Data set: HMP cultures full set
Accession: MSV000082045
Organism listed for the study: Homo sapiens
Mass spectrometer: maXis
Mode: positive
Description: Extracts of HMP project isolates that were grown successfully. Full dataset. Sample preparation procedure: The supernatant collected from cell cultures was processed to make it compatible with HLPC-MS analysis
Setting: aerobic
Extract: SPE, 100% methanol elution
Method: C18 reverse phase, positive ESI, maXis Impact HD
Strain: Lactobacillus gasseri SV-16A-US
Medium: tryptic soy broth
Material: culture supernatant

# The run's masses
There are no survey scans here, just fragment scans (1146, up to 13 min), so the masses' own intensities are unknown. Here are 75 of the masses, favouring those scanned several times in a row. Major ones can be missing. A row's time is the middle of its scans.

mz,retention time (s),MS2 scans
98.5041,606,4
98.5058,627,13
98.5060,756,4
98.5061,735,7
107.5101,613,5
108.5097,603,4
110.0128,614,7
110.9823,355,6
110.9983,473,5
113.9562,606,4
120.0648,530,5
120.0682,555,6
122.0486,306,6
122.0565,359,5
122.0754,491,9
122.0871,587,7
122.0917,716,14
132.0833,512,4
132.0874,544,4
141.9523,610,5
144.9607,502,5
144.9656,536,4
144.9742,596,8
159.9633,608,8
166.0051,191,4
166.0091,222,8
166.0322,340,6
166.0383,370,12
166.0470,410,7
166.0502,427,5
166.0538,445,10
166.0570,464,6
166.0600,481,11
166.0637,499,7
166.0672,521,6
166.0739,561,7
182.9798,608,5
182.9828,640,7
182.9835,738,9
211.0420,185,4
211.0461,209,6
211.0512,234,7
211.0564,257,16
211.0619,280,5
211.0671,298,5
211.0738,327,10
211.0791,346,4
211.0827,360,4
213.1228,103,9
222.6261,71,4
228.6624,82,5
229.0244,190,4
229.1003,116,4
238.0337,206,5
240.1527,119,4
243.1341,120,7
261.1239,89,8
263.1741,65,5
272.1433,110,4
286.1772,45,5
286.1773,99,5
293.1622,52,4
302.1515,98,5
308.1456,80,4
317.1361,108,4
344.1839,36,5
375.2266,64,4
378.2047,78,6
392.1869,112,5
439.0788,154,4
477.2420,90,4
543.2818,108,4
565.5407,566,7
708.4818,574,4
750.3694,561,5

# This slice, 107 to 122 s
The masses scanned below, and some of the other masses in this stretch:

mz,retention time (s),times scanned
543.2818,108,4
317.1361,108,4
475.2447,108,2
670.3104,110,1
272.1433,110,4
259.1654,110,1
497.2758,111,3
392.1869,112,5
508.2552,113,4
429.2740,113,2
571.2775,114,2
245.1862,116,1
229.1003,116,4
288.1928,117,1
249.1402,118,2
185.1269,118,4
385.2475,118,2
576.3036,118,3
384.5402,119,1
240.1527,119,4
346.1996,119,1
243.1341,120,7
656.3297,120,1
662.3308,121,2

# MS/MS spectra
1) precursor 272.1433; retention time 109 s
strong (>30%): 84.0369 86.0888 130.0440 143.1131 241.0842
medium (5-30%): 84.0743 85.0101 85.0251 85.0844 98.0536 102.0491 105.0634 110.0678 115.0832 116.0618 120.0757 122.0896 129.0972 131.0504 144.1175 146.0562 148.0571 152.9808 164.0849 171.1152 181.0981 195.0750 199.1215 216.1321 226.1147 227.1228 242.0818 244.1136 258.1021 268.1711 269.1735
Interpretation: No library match. Formula: undetermined. Losses from the precursor: CH3NO to 227.1228.

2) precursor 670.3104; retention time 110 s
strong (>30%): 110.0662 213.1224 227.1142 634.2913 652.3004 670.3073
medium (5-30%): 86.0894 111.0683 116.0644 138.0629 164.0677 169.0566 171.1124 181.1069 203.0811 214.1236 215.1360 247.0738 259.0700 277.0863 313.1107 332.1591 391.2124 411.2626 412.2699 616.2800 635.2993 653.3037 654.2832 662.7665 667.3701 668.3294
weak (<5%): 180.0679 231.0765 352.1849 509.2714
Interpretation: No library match. Formula: undetermined. Losses from the precursor: H2O to 652.3004, 2 H2O to 634.2913.

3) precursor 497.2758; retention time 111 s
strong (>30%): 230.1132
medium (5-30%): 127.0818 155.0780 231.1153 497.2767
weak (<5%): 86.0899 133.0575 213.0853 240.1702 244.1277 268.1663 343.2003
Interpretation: Tentatively CCC(C)C(NC(=O)C1CCCN1C(=O)CN)C(=O)N1CCCC1C(=O)NC(CC(N)=O)C(=O)O or a related isomer (C22H36N6O7, [M+H]+). Estimated probability 0.52. Likely class: Polypeptides.
Peak formulas, by exact mass: m/z 230.1132 C9H16N3O4+ | m/z 240.1702 C12H22N3O2+

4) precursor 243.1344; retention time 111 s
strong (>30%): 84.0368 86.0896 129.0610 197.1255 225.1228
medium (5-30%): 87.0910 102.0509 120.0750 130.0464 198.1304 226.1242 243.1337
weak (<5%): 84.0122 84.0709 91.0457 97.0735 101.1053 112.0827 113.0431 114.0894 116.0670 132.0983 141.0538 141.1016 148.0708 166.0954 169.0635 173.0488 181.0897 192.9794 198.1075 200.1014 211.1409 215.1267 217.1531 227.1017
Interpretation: C11H19N2O4+; most likely C11H18N2O4 as [M+H]+. No structure assigned. Much of the strong signal is not assigned to this ion.

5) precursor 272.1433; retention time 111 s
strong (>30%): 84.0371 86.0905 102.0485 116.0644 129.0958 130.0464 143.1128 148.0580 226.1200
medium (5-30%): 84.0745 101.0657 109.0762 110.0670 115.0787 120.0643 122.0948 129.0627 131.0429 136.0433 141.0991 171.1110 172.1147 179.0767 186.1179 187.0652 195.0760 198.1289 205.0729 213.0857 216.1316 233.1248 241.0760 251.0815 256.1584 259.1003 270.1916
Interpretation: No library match. Formula: undetermined. By mass alone: 120.0643 C4H10NO3+, 109.0762 C6H9N2+.

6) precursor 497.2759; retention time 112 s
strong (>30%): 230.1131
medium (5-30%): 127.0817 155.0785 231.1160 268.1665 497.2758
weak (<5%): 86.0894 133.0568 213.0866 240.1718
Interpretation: Tentatively CCC(C)C(NC(=O)C1CCCN1C(=O)CN)C(=O)N1CCCC1C(=O)NC(CC(N)=O)C(=O)O or a related isomer (C22H36N6O7, [M+H]+). Estimated probability 0.52. Likely class: Polypeptides.
Peak formulas, by exact mass: m/z 155.0785 C5H9N5O+• | m/z 230.1131 C9H16N3O4+ | m/z 497.2758 precursor

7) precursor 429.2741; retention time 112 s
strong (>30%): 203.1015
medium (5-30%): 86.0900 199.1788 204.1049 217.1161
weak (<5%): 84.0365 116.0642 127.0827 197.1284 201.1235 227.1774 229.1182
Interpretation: C20H37N4O6+; most likely C20H36N4O6 as [M+H]+. No structure assigned. Estimated probability 0.96. Likely class: Polypeptides.
Chance of each structure for C20H36N4O6 [M+H]+: 4% CCC(C)C(NC(=O)C(N)CC(C)C)C(=O)N1CCCC1C(=O)NC(CO)C(=O)O (in silico) | 3% CCC(C)C(N)C(=O)NC(C(=O)N1CCCC1C(=O)NC(CO)C(=O)O)C(C)CC (in silico) | 3% CCC(C)C(N)C(=O)NC(CC(C)C)C(=O)N1CCCC1C(=O)NC(CO)C(=O)O (in silico) | 90% not listed
Peak formulas, by exact mass: m/z 199.1788 C11H23N2O+ | m/z 203.1015 C8H15N2O4+ | m/z 217.1161 C9H17N2O4+ | m/z 227.1774 C17H23+

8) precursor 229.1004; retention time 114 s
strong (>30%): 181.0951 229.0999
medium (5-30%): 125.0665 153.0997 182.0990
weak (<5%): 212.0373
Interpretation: Ion formula probably C10H17N2O2S+. The call may need more than this one scan. Much of the strong signal is not assigned to this ion.

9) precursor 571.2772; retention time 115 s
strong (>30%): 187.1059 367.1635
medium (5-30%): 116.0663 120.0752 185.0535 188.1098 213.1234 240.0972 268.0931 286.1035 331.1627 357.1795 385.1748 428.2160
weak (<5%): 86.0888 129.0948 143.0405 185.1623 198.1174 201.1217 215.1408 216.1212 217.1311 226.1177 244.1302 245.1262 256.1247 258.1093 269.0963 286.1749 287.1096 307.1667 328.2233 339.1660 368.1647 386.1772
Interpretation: C24H39N6O10+; most likely C24H38N6O10 as [M+H]+. No structure assigned. Estimated probability 0.79.
Peak formulas, by exact mass: m/z 213.1234 C10H17N2O3+ | m/z 240.0972 C10H14N3O4+ | m/z 268.0931 C11H14N3O5+ | m/z 286.1035 C11H16N3O6+ | m/z 357.1795 C20H25N2O4+ | m/z 367.1635 C21H23N2O4+ | m/z 385.1748 C21H25N2O5+

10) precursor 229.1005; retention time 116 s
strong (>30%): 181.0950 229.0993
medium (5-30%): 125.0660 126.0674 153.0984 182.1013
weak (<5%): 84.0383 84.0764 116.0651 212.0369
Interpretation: Ion formula probably C10H17N2O2S+. A better scan would help confirm this. Much of the strong signal is not assigned to this ion.

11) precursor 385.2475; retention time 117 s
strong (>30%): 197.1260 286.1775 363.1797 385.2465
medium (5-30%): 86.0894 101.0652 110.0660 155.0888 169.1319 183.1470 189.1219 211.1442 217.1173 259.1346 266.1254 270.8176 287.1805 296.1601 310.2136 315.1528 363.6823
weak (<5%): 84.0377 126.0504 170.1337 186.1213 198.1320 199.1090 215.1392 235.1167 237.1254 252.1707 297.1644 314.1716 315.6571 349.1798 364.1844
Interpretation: Ion formula probably C18H33N4O5+. A better scan would help confirm this.

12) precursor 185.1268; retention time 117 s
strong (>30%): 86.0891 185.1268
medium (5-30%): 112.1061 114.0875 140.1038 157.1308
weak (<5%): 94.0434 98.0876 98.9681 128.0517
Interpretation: Ion formula probably C9H17N2O2+. A better scan would help confirm this.

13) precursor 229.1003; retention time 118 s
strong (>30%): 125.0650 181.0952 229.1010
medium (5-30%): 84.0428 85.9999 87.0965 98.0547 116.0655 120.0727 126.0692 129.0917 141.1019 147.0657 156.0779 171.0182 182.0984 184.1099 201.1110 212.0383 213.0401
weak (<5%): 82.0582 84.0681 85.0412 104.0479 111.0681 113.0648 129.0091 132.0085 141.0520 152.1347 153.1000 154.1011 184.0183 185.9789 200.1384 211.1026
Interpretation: Tentatively cyclo(methionylpropyl), CSCCC1NC(=O)C2CCCN2C1=O or a related isomer (C10H16N2O2S, [M+H]+). A better scan would help confirm this. Estimated probability 0.55.
Peak formulas, by exact mass: m/z 129.0917 C7H13O2+ | m/z 141.1019 C7H13N2O+ (loss of C3H4OS) | m/z 181.0952 C9H13N2O2+ (loss of CH4S) | m/z 229.1010 precursor

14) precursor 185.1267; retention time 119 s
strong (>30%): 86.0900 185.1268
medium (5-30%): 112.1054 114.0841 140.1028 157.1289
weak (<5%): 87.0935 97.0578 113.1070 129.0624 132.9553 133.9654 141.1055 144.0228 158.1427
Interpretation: Ion formula probably C9H17N2O2+. A better scan would help confirm this.

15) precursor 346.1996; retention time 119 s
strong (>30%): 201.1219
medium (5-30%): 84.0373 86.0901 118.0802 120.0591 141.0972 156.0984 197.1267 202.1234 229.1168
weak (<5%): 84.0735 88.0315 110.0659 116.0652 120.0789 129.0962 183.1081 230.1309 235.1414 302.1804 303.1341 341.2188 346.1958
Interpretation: C15H28N3O6+; most likely C15H27N3O6 as [M+H]+. No structure assigned. Estimated probability 0.94.
Chance of each structure for C15H27N3O6 [M+H]+: 15% Asp-Ile-Val, CCC(C)C(NC(=O)C(N)CC(=O)O)C(=O)NC(C(=O)O)C(C)C | 12% Asp-Leu-Val, CC(C)CC(NC(=O)C(N)CC(=O)O)C(=O)NC(C(=O)O)C(C)C | 73% not listed
Peak formulas, by exact mass: m/z 197.1267 C10H17N2O2+ | m/z 201.1219 C9H17N2O3+ | m/z 229.1168 C10H17N2O4+ | m/z 346.1958 precursor

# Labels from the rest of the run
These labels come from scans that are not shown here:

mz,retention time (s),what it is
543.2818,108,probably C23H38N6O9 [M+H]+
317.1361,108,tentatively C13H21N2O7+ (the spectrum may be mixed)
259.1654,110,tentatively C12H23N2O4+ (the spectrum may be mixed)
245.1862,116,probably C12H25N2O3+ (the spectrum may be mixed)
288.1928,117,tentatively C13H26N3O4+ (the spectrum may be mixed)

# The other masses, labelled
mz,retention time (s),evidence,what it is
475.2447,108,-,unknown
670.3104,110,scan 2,unknown
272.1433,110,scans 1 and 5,unknown
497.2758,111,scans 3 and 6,"tentatively CCC(C)C(NC(=O)C1CCCN1C(=O)CN)C(=O)N1CCCC1C(=O)NC(CC(N)=O)C(=O)O or an isomer, C22H36N6O7 [M+H]+"
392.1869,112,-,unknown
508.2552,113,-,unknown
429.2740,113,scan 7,probably C20H36N4O6 [M+H]+
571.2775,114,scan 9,probably C24H38N6O10 [M+H]+
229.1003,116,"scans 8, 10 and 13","tentatively cyclo(methionylpropyl) or an isomer, C10H16N2O2S [M+H]+"
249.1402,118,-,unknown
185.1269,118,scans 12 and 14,tentatively C9H17N2O2+
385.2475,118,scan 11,tentatively C18H33N4O5+
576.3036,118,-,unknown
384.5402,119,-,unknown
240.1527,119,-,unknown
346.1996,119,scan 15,probably C15H27N3O6 [M+H]+
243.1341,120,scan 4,probably C11H18N2O4 [M+H]+ (the spectrum may be mixed)
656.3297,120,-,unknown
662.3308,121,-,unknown